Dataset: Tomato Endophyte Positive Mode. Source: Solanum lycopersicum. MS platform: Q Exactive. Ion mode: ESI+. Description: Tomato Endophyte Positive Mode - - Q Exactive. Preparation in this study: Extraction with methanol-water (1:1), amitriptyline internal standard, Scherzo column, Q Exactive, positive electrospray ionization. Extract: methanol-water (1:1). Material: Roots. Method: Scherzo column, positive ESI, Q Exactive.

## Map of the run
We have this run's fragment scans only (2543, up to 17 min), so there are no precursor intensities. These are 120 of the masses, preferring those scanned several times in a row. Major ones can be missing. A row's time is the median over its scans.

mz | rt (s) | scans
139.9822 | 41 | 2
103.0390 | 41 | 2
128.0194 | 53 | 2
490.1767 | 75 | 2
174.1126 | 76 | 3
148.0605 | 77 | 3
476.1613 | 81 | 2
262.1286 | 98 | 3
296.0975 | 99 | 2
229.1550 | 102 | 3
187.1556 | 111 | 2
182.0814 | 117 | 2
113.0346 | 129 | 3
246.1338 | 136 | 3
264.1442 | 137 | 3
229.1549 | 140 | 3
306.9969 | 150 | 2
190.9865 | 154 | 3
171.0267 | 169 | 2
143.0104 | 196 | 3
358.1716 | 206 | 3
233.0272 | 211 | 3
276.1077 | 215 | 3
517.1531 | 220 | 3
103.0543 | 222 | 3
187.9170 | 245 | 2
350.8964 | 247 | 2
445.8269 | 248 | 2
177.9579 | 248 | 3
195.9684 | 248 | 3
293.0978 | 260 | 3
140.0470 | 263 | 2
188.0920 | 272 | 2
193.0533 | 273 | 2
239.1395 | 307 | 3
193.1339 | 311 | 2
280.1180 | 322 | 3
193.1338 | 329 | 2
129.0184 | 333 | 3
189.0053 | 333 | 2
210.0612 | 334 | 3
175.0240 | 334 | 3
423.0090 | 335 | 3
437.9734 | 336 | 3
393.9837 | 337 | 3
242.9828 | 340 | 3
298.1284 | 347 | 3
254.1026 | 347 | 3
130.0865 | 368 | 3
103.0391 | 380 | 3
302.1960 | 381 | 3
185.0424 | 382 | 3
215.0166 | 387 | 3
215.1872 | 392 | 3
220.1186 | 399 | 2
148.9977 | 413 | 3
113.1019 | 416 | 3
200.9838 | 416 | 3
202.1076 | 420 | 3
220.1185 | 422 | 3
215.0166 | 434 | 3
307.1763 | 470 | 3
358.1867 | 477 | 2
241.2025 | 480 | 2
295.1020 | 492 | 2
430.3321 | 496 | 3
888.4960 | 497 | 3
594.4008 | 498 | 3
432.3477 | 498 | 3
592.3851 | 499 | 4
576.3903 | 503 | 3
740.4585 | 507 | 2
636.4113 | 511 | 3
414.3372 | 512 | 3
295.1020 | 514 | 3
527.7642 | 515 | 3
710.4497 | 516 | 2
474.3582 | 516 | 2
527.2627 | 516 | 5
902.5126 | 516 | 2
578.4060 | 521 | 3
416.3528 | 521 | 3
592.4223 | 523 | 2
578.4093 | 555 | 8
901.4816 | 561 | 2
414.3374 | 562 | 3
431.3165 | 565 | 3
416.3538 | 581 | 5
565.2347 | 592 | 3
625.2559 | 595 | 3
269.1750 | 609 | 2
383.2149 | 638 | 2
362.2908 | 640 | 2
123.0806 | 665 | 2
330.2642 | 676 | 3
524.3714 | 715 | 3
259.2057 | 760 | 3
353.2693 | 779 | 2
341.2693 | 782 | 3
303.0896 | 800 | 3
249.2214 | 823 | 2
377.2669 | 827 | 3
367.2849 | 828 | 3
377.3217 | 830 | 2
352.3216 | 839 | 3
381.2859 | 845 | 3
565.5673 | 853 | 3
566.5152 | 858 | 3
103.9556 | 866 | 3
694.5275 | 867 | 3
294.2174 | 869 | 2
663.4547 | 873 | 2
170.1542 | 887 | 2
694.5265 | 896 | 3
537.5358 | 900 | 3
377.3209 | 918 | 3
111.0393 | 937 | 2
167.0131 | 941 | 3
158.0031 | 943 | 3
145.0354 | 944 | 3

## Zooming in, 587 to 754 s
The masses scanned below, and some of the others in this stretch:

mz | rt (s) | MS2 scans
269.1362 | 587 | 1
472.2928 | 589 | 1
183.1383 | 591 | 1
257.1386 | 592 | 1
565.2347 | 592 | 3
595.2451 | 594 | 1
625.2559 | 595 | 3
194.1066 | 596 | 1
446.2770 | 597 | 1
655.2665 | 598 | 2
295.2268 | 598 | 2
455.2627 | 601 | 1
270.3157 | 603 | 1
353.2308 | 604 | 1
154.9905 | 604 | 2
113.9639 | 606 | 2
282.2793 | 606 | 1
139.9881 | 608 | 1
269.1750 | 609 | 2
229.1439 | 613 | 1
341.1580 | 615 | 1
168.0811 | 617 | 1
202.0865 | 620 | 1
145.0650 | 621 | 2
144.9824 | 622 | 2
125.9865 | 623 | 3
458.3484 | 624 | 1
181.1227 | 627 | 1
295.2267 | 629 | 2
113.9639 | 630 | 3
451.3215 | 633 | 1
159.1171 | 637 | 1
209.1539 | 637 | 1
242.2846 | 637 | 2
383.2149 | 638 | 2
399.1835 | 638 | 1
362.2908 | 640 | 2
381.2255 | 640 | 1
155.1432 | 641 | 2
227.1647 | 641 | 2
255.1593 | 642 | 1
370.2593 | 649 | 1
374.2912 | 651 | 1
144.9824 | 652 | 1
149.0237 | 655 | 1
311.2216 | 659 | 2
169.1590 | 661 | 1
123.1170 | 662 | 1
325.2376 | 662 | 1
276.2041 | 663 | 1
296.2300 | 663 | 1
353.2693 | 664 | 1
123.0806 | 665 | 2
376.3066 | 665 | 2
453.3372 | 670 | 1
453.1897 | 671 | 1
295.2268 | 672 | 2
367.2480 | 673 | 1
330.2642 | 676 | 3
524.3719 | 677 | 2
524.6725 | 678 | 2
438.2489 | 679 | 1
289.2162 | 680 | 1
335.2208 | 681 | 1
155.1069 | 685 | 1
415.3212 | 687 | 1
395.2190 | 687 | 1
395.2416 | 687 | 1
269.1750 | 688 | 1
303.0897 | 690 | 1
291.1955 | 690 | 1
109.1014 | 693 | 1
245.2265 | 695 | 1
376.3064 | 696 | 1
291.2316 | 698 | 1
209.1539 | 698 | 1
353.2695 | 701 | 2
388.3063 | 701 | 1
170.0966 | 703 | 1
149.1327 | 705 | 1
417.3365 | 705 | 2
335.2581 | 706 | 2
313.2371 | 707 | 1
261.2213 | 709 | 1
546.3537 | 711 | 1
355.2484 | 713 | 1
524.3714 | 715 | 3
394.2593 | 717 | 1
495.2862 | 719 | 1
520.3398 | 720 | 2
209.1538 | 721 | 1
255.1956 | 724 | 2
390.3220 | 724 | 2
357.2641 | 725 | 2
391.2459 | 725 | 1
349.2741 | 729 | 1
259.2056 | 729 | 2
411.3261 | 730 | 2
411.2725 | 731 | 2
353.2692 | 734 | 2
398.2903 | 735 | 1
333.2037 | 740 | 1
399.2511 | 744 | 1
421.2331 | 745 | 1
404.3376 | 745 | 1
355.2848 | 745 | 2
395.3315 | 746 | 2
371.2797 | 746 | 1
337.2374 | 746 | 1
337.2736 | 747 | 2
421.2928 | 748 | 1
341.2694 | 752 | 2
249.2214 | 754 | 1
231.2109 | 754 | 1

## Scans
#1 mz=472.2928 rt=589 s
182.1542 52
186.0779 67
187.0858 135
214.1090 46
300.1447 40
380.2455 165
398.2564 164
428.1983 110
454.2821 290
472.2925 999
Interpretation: Ion formula probably C25H38N5O4+. (p = 0.70).
Fragment ions: 182.1542: C11H20NO+; 186.0779: C9H8N5+; 187.0858: C9H9N5+•; 214.1090: C11H12N5+; 300.1447: C15H18N5O2+; 380.2455: C22H30N5O+ loss of C3H8O3; 398.2564: C22H32N5O2+ loss of C3H6O2; 454.2821: C25H36N5O3+ loss of H2O; 472.2925: C25H38N5O4+ (precursor)

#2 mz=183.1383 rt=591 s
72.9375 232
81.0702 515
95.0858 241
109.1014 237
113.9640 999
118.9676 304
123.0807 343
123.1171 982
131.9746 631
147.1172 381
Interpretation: Likely formula C11H18O2 ([M+H]+, ion C11H19O2+). (p = 0.74).
Fragment ions: 81.0702: C6H9+; 95.0858: C7H11+ loss of C4H8O2; 109.1014: C8H13+ loss of C3H6O2; 123.0807: C8H11O+ loss of C3H8O; 123.1171: C9H15+ loss of C2H4O2; 147.1172: C11H15+ loss of 2 H2O

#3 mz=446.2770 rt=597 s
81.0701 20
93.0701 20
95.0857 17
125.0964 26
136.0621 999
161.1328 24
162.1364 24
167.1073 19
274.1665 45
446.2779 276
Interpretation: Fragments with one fitting formula: 136.0621 C5H6N5+. Possible markers: 136.0621 (protonated adenine). Formula candidates: C23H36N5O4+ 0.39. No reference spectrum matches.

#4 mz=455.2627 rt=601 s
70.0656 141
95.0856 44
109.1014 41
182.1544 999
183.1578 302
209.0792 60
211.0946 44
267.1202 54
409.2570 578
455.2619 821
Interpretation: Precursor loses CH2O2 to 409.2570. Fragments with one fitting formula: 70.0656 C4H8N+. No formula scored well. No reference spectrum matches.

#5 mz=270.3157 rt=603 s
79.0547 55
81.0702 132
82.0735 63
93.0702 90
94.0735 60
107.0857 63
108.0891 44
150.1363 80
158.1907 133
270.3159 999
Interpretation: Composition C18H40N+; not identified further.

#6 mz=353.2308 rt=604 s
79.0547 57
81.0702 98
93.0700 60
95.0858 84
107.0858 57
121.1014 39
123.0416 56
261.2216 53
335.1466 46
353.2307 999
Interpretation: Fragments with one fitting formula: 121.1014 C9H13+, 107.0858 C8H11+, 95.0858 C7H11+, 93.0700 C7H9+, 81.0702 C6H9+, 79.0547 C6H7+. No formula scored well. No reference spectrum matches. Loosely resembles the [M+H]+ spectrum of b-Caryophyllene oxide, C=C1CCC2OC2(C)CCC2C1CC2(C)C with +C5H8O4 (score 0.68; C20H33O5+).

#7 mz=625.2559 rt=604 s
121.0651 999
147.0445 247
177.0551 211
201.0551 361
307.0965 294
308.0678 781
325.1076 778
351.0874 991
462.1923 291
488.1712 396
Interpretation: [M+H]+ of C36H36N2O8; probably Grossamide or its isomer, COc1cc(C2Oc3c(OC)cc(C=CC(=O)NCCc4ccc(O)cc4)cc3C2C(=O)NCCc2ccc(O)cc2)ccc1O or a near isomer. (p = 0.83).
Chance of each structure for C36H36N2O8 [M+H]+: Grossamide or its isomer, COc1cc(C2Oc3c(OC)cc(C=CC(=O)NCCc4ccc(O)cc4)cc3C2C(=O)NCCc2ccc(O)cc2)ccc1O 0.35; COc1cc(C=C(C(=O)NCCc2ccc(O)cc2)C(=Cc2ccc(O)c(OC)c2)C(=O)NCCc2ccc(O)cc2)ccc1O 0.05; COc1cc(O)cc(C2Oc3c(OC)cc(C=CC(=O)NCCc4ccc(O)cc4)cc3C2C(=O)NCCc2ccc(O)cc2)c1 0.03; other 0.57
Fragment ions: 121.0651: C8H9O+; 147.0445: C9H7O2+; 177.0551: C10H9O3+; 201.0551: C12H9O3+; 307.0965: C19H15O4+; 308.0678: C18H12O5+•; 325.1076: C19H17O5+; 351.0874: C20H15O6+; 462.1923: C27H28NO6+; 488.1712: C28H26NO7+

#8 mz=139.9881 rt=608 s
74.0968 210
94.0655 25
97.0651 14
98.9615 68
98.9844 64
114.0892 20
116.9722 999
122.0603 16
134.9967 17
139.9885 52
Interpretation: Reads as inorganic or metal-containing ion. (p = 0.80)

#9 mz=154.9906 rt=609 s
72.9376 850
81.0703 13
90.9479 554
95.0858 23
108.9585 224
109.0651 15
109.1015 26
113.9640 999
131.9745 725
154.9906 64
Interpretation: Reads as inorganic or metal-containing ion. (p = 0.80)

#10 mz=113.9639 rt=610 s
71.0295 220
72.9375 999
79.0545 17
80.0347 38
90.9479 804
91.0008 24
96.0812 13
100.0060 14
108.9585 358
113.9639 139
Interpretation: Likely iron adduct ion: FeC2H4NO+. (p = 0.97)

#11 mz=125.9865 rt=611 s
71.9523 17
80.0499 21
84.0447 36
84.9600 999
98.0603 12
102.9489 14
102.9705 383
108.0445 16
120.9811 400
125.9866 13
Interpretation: Likely calcium adduct ion: CaC3H4NO2+. (p = 0.65)

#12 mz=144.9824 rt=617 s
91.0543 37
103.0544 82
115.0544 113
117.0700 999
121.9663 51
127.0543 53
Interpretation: Reads as inorganic or metal-containing ion. A better scan would help confirm this. (p = 0.68)

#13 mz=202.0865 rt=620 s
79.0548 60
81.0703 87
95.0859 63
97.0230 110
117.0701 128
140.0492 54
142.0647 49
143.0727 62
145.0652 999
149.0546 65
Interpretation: Ion formula probably C12H12NO2+. (p = 0.85).
Fragment ions: 79.0548: C6H7+; 81.0703: C6H9+; 117.0701: C9H9+ loss of C3H3NO2; 140.0492: C10H6N+ loss of C2H6O2; 142.0647: C10H8N+ loss of C2H4O2; 145.0652: C10H9O+ loss of C2H3NO

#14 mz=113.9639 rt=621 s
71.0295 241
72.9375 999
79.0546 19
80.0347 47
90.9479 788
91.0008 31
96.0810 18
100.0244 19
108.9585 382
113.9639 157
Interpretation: Likely iron adduct ion: FeC2H4NO+. (p = 0.97)

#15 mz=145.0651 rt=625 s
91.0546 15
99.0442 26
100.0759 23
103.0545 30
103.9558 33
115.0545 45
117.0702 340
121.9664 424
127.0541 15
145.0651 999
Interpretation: Composition C10H9O+; not identified further.

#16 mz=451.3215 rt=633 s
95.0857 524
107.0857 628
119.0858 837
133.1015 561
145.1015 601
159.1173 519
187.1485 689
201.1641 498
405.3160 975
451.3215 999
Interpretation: Composition C30H43O3+; not identified further. (p = 1.00).
Fragment ions: 95.0857: C7H11+; 107.0857: C8H11+; 119.0858: C9H11+; 133.1015: C10H13+; 145.1015: C11H13+; 159.1173: C12H15+; 187.1485: C14H19+; 201.1641: C15H21+; 405.3160: C29H41O+ loss of CH2O2; 451.3215: C30H43O3+ (precursor)

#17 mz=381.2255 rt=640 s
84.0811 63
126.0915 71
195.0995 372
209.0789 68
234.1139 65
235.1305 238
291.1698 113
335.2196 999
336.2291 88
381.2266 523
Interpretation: Precursor loses CH2O2 to 335.2196. Fragments with one fitting formula: 126.0915 C7H12NO+, 84.0811 C5H10N+. Formula candidates: C19H34NaO6+ 0.08. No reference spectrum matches.

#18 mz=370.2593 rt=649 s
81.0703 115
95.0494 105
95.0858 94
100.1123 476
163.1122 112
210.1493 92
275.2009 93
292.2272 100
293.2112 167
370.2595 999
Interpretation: Composition C20H36NO5+; not identified further. (p = 0.99).
Fragment ions: 81.0703: C6H9+; 95.0494: C6H7O+; 95.0858: C7H11+; 100.1123: C6H14N+; 163.1122: C11H15O+; 210.1493: C12H20NO2+; 275.2009: C18H27O2+; 292.2272: C18H30NO2+ loss of C2H6O3; 293.2112: C18H29O3+ loss of C2H7NO2; 370.2595: C20H36NO5+ (precursor)

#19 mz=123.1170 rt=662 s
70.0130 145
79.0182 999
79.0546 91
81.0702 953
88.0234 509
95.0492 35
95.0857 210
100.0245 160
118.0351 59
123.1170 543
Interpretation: Composition C9H15+; not identified further.

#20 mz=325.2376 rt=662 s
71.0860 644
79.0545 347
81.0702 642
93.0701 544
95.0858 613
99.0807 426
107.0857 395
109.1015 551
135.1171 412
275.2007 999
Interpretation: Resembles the [M+H]+ spectrum of FA 18:3;O (m/z 295.2268); the precursor differs by +CH2O. Formula C19H32O4, [M+H]+. The link is tentative.
Fragment ions: 71.0860: C5H11+; 79.0545: C6H7+; 81.0702: C6H9+; 93.0701: C7H9+; 95.0858: C7H11+; 99.0807: C6H11O+; 107.0857: C8H11+; 109.1015: C8H13+; 135.1171: C10H15+

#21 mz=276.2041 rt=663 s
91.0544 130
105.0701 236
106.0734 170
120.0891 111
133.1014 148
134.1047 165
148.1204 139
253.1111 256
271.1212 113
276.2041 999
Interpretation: Composition C18H27O2+; not identified further. What was isolated is the M+1 isotope of that ion.

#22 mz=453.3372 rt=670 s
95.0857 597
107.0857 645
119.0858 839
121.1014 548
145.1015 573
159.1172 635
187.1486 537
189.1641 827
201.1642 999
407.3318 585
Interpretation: Composition C30H45O3+; not identified further. (p = 0.92). Likely class: Prenol lipids. A better scan would help confirm this.
Fragment ions: 95.0857: C7H11+; 107.0857: C8H11+; 119.0858: C9H11+; 121.1014: C9H13+; 145.1015: C11H13+; 159.1172: C12H15+; 187.1486: C14H19+; 189.1641: C14H21+; 201.1642: C15H21+; 407.3318: C29H43O+ loss of CH2O2

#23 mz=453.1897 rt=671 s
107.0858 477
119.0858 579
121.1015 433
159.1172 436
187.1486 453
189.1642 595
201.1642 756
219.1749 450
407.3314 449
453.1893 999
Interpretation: Fragments with one fitting formula: 159.1172 C12H15+, 121.1015 C9H13+, 119.0858 C9H11+, 107.0858 C8H11+. Formula candidates: C26H29O7+ 0.25. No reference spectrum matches.

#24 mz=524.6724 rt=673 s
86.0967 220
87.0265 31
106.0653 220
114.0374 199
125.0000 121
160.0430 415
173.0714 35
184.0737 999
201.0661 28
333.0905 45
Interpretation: Fragments with one fitting formula: 106.0653 C7H8N+, 86.0967 C5H12N+. No formula scored well. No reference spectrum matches.

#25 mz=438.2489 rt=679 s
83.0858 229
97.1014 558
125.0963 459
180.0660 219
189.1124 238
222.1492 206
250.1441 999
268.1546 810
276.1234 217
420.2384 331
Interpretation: Likely formula C23H35NO7 ([M+H]+, ion C23H36NO7+). (p = 0.98).
Fragment ions: 83.0858: C6H11+; 97.1014: C7H13+; 125.0963: C8H13O+; 180.0660: C9H10NO3+; 189.1124: C9H17O4+; 222.1492: C13H20NO2+; 250.1441: C14H20NO3+; 268.1546: C14H22NO4+; 276.1234: C15H18NO4+; 420.2384: C23H34NO6+ loss of H2O

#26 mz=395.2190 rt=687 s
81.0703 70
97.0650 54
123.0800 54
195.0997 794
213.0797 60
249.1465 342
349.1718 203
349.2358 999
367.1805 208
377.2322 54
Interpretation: Fragments with one fitting formula: 97.0650 C6H9O+, 81.0703 C6H9+. No formula scored well. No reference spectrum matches.

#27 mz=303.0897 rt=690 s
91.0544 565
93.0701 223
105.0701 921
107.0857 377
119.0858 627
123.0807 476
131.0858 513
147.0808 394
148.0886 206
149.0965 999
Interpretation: Fragments with one fitting formula: 149.0965 C10H13O+, 131.0858 C10H11+, 123.0807 C8H11O+, 119.0858 C9H11+, 107.0857 C8H11+, 105.0701 C8H9+, 93.0701 C7H9+, 91.0544 C7H7+. Possible markers: 91.0544 (benzyl or tropylium). Formula candidates: C13H19O6S+ 0.34. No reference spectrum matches.

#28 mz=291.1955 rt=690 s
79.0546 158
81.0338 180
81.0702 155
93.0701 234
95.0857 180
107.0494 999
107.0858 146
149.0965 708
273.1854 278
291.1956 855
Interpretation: Level 3: related to FA 18:4, with +O -H2 (+13.9793 Da). So [M+H]+ of C18H26O3. Likely change: CH2 oxidized to a carbonyl. The scaffold is a hypothesis.
Fragment ions: 79.0546: C6H7+; 81.0338: C5H5O+; 81.0702: C6H9+; 93.0701: C7H9+; 95.0857: C7H11+; 107.0494: C7H7O+; 107.0858: C8H11+; 149.0965: C10H13O+; 273.1854: C18H25O2+ loss of H2O; 291.1956: C18H27O3+ (precursor)

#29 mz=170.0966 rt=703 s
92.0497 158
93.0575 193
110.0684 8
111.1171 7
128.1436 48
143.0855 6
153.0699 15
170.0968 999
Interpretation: Composition C12H12N+; not identified further. (p = 1.00).
Fragment ions: 92.0497: C6H6N+ loss of C6H6; 93.0575: C6H7N+•; 153.0699: C12H9+ loss of NH3; 170.0968: C12H12N+ (precursor)

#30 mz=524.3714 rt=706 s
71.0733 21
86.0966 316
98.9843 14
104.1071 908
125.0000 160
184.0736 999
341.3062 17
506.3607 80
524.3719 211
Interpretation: LPC 18:0, C26H54NO7P, [M+H]+; lysophosphatidylcholine by its class-specific fragments.
Fragment ions: 86.0966: C5H12N+; 104.1071: C5H14NO+; 125.0000: C2H6O4P+; 184.0736: C5H15NO4P+; 506.3607: C26H53NO6P+ loss of H2O; 524.3719: C26H55NO7P+ (precursor)

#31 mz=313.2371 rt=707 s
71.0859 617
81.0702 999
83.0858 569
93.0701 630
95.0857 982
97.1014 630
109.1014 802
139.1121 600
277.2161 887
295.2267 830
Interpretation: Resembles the [M+H-H2O]+ spectrum of 8-hydroxy-8-(3-octyloxiran-2-yl)octanoic acid (CCCCCCCCC1OC1C(O)CCCCCCC(=O)O, m/z 297.2424); the precursor differs by +O. Ion formula C18H33O4+. Treat the relationship as a lead only.
Fragment ions: 71.0859: C5H11+; 81.0702: C6H9+; 83.0858: C6H11+; 93.0701: C7H9+; 95.0857: C7H11+; 97.1014: C7H13+; 109.1014: C8H13+; 139.1121: C9H15O+; 277.2161: C18H29O2+ loss of 2 H2O; 295.2267: C18H31O3+ loss of H2O

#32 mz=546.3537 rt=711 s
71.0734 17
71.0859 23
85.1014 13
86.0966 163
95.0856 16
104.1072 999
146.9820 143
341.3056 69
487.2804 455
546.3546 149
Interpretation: Elutes with scan 30, and together they fit one molecule, C26H54NO7P, as [M+H]+ there and [M+Na]+ here. [M+Na]+ of LPC 18:0, C26H54NO7P; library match, given at the level the spectrum supports.
Fragment ions: 85.1014: C6H13+; 86.0966: C5H12N+; 95.0856: C7H11+; 104.1072: C5H14NO+; 146.9820: C2H5NaO4P+; 341.3056: C21H41O3+; 487.2804: C23H45NaO7P+ loss of C3H9N; 546.3546: C26H54NNaO7P+ (precursor)

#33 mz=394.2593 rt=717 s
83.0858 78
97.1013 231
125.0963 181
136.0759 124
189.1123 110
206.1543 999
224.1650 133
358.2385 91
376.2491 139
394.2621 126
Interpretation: Composition C22H36NO5+; not identified further. (p = 1.00).
Fragment ions: 83.0858: C6H11+; 97.1013: C7H13+; 125.0963: C8H13O+; 136.0759: C8H10NO+; 189.1123: C9H17O4+; 206.1543: C13H20NO+; 224.1650: C13H22NO2+; 358.2385: C22H32NO3+ loss of 2 H2O; 376.2491: C22H34NO4+ loss of H2O; 394.2621: C22H36NO5+ (precursor)

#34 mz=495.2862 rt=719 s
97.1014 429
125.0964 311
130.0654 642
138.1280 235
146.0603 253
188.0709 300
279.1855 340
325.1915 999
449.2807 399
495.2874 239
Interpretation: Likely formula C29H38N2O5 ([M+H]+, ion C29H39N2O5+). (p = 0.94).
Fragment ions: 97.1014: C7H13+; 125.0964: C8H13O+; 130.0654: C9H8N+; 138.1280: C9H16N+; 146.0603: C9H8NO+; 188.0709: C11H10NO2+; 279.1855: C19H23N2+; 325.1915: C20H25N2O2+; 449.2807: C28H37N2O3+ loss of CH2O2; 495.2874: C29H39N2O5+ (precursor)

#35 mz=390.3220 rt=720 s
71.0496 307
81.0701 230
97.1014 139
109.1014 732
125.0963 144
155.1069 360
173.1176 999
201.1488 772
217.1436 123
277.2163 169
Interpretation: Likely formula C21H40O5 ([M+NH4]+, ion C21H44NO5+). (p = 0.93).
Fragment ions: 71.0496: C4H7O+; 81.0701: C6H9+; 97.1014: C7H13+; 109.1014: C8H13+; 125.0963: C8H13O+; 155.1069: C9H15O2+; 173.1176: C9H17O3+; 201.1488: C11H21O3+; 217.1436: C11H21O4+; 277.2163: C18H29O2+

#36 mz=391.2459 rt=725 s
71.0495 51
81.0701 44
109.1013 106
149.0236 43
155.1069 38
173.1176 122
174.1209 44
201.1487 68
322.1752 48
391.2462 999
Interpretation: Tentatively the lipid MG 18:3;O (C21H36O5, [M+Na]+). (p = 0.53).
Fragment ions: 71.0495: C4H7O+; 81.0701: C6H9+; 109.1013: C8H13+; 149.0236: C8H5O3+; 155.1069: C9H15O2+; 173.1176: C9H17O3+; 201.1487: C11H21O3+; 391.2462: C21H36NaO5+ (precursor)

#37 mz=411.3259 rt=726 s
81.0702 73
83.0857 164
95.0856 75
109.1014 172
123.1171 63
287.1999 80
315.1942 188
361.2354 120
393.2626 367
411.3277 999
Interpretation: Ion formula probably C28H43O2+. Possibly formed in the source. (p = 0.77).
Fragment ions: 81.0702: C6H9+; 83.0857: C6H11+; 95.0856: C7H11+; 109.1014: C8H13+; 123.1171: C9H15+; 287.1999: C19H27O2+; 411.3277: C28H43O2+ (precursor)

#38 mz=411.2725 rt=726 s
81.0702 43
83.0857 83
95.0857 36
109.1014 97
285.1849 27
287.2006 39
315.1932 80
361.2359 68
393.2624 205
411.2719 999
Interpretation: Precursor loses H2O to 393.2624. Formula candidates: C21H40NaO6+ 0.76. Top candidate: [M+Na]+ of C21H40O6. If C21H40NaO6+: assigned ions: 393.2624 C21H38NaO5+, 287.2006 C19H27O2+, 109.1014 C8H13+, 95.0857 C7H11+, 83.0857 C6H11+, 81.0702 C6H9+. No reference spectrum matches.

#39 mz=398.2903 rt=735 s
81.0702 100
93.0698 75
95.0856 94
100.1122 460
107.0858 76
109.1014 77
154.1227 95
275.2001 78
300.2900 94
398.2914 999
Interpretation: Ion formula probably C22H40NO5+. Another ion of the same compound would help confirm this. (p = 0.50).
Fragment ions: 81.0702: C6H9+; 93.0698: C7H9+; 95.0856: C7H11+; 100.1122: C6H14N+; 107.0858: C8H11+; 109.1014: C8H13+; 154.1227: C9H16NO+; 300.2900: C18H38NO2+ loss of C4H2O3; 398.2914: C22H40NO5+ (precursor)

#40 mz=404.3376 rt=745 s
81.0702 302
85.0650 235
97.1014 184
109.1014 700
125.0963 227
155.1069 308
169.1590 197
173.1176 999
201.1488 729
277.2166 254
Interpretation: Likely formula C22H42O5 ([M+NH4]+, ion C22H46NO5+). (p = 0.90).
Fragment ions: 81.0702: C6H9+; 85.0650: C5H9O+; 97.1014: C7H13+; 109.1014: C8H13+; 125.0963: C8H13O+; 155.1069: C9H15O2+; 169.1590: C11H21O+; 173.1176: C9H17O3+; 201.1488: C11H21O3+

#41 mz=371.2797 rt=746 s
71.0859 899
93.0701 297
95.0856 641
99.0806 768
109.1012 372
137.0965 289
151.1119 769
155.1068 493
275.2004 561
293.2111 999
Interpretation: Likely formula C21H38O5 ([M+H]+, ion C21H39O5+). (p = 0.87).
Fragment ions: 71.0859: C5H11+; 93.0701: C7H9+; 95.0856: C7H11+; 99.0806: C6H11O+; 109.1012: C8H13+; 137.0965: C9H13O+; 151.1119: C10H15O+; 155.1068: C9H15O2+; 275.2004: C18H27O2+; 293.2111: C18H29O3+

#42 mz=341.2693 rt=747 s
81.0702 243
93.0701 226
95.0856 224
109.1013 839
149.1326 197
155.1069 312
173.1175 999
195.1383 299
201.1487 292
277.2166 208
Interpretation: Likely formula C20H36O4 ([M+H]+, ion C20H37O4+). (p = 0.83).
Fragment ions: 81.0702: C6H9+; 93.0701: C7H9+; 95.0856: C7H11+; 109.1013: C8H13+; 149.1326: C11H17+; 155.1069: C9H15O2+; 173.1175: C9H17O3+; 195.1383: C12H19O2+; 201.1487: C11H21O3+; 277.2166: C18H29O2+

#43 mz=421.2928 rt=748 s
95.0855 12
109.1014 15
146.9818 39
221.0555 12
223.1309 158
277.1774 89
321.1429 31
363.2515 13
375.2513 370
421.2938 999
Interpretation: Ion formula probably C25H41O5+. A better scan would help confirm this.

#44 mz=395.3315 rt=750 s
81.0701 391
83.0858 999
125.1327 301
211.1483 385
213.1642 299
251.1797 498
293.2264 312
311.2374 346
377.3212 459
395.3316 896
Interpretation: Level 3: related to the [M+H]+ ion of Ergosterol, CC(C)C(C)C=CC(C)C1CCC2C3=CC=C4CC(O)CCC4(C)C3CCC21C, with -H2 (-2.0157 Da). Likely C28H42O, observed as [M+H]+. Suggests two fewer hydrogens (one more ring or double bond). Treat the relationship as a lead only.
Fragment ions: 81.0701: C6H9+; 83.0858: C6H11+; 125.1327: C9H17+; 211.1483: C16H19+; 213.1642: C16H21+; 251.1797: C19H23+; 293.2264: C22H29+; 311.2374: C22H31O+ loss of C6H12; 377.3212: C28H41+ loss of H2O; 395.3316: C28H43O+ (precursor)

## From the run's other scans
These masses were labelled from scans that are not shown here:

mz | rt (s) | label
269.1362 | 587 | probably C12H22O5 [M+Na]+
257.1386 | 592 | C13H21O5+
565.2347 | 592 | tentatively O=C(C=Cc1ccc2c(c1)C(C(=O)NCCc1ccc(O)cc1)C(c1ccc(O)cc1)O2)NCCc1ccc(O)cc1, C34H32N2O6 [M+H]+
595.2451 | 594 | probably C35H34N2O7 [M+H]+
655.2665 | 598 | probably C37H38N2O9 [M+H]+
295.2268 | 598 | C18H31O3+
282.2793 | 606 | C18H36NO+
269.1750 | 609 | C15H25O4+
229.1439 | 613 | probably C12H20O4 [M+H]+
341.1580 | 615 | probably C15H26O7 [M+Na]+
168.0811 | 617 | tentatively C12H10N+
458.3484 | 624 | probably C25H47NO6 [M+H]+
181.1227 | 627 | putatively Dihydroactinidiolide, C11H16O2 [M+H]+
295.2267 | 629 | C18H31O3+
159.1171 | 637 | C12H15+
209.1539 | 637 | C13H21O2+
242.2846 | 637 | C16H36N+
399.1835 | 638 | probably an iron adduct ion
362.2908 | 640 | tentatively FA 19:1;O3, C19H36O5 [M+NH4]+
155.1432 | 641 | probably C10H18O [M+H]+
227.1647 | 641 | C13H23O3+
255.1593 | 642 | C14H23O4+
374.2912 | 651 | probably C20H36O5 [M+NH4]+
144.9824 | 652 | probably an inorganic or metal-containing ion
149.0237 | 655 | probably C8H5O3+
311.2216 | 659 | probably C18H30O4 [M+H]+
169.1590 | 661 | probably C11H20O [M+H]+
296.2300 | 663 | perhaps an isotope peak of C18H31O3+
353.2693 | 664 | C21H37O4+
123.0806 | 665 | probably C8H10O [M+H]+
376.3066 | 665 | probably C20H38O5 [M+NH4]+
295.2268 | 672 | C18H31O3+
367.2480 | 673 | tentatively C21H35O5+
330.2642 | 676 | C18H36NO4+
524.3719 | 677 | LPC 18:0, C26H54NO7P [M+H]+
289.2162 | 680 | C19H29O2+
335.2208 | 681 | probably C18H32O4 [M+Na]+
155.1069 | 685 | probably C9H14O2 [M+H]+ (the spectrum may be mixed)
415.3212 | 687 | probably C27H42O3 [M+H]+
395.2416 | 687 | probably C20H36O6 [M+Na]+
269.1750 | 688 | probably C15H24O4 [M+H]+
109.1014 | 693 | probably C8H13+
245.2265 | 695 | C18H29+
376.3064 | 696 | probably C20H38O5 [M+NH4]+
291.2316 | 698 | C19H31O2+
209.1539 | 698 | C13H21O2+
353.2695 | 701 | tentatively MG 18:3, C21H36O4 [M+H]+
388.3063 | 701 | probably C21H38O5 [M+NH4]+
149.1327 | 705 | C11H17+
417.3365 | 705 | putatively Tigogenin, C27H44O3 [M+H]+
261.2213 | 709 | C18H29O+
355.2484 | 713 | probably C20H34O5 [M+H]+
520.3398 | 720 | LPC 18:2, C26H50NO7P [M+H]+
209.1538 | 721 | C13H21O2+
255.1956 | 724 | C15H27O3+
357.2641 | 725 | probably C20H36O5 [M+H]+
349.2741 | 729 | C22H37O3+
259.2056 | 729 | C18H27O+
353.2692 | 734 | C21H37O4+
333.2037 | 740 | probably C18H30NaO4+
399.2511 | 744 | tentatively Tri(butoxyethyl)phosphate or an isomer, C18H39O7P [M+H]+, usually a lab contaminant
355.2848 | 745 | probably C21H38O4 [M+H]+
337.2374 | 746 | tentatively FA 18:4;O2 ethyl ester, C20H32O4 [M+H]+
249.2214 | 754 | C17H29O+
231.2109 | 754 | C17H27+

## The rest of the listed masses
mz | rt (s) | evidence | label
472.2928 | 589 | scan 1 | tentatively C25H38N5O4+
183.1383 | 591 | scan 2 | probably C11H18O2 [M+H]+
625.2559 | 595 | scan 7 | likely Grossamide or its isomer, C36H36N2O8 [M+H]+
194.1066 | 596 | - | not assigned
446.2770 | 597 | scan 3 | not assigned
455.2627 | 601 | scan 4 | not assigned
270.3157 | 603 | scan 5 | probably C18H40N+
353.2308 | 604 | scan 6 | not assigned
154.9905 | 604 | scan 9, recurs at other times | probably an inorganic or metal-containing ion (perhaps background, or a peak's tail)
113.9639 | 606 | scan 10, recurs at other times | probably an iron adduct ion (perhaps background, or a peak's tail)
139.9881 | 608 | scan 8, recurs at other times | probably an inorganic or metal-containing ion (perhaps background, or a peak's tail)
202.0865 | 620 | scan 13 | tentatively C12H12NO2+
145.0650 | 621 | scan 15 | probably C10H9O+
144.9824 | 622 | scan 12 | probably an inorganic or metal-containing ion
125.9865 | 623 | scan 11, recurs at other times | probably a calcium adduct ion (perhaps background, or a peak's tail)
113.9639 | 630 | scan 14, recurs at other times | probably an iron adduct ion (perhaps background, or a peak's tail)
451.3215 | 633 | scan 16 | C30H43O3+
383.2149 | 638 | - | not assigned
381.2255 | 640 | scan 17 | not assigned
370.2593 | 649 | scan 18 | C20H36NO5+
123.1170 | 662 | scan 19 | probably C9H15+
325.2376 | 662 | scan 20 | probably C19H32O4 [M+H]+
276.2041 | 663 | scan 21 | perhaps an isotope peak of C18H27O2+
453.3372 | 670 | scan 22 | probably C30H45O3+
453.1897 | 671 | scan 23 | not assigned
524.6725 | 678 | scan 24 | not assigned
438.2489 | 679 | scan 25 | probably C23H35NO7 [M+H]+
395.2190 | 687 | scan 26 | not assigned
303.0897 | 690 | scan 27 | not assigned
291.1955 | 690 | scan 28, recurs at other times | probably C18H26O3 [M+H]+ (perhaps background, or a peak's tail)
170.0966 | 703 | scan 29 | C12H12N+
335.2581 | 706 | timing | probably [M+H-H2O]+ of the molecule that gives 353.2695 (tentatively MG 18:3)
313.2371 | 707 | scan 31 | C18H33O4+
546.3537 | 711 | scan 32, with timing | probably [M+Na]+ of the molecule that gives 524.3714 (LPC 18:0)
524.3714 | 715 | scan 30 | LPC 18:0, C26H54NO7P [M+H]+
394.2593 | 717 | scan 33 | C22H36NO5+
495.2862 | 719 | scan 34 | probably C29H38N2O5 [M+H]+
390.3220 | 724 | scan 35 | probably C21H40O5 [M+NH4]+
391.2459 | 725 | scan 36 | tentatively MG 18:3;O, C21H36O5 [M+Na]+
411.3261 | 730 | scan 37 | tentatively C28H43O2+
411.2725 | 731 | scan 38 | not assigned
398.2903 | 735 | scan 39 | tentatively C22H40NO5+
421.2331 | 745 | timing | probably [M+Na]+ of the molecule that gives 399.2511 (tentatively Tri(butoxyethyl)phosphate or an isomer), usually a lab contaminant
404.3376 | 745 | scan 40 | probably C22H42O5 [M+NH4]+
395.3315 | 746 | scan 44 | probably C28H42O [M+H]+
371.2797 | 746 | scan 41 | probably C21H38O5 [M+H]+
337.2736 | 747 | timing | probably [M+H-H2O]+ of the molecule that gives 355.2848 (C21H38O4)
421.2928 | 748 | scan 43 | tentatively C25H41O5+
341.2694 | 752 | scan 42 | probably C20H36O4 [M+H]+

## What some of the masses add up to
- At 701 s, 2 masses probably come from one molecule, tentatively MG 18:3 (C21H36O4): 353.2695 [M+H]+ and 335.2581 [M+H-H2O]+.
- At 715 s, 2 masses probably come from one molecule, LPC 18:0 (C26H54NO7P): 524.3714 [M+H]+ and 546.3537 [M+Na]+.
- At 744 s, 2 masses probably come from one molecule, tentatively Tri(butoxyethyl)phosphate or an isomer (C18H39O7P), usually a lab contaminant: 399.2511 [M+H]+ and 421.2331 [M+Na]+.
- At 745 s, 2 masses probably come from one molecule, C21H38O4: 355.2848 [M+H]+ and 337.2736 [M+H-H2O]+.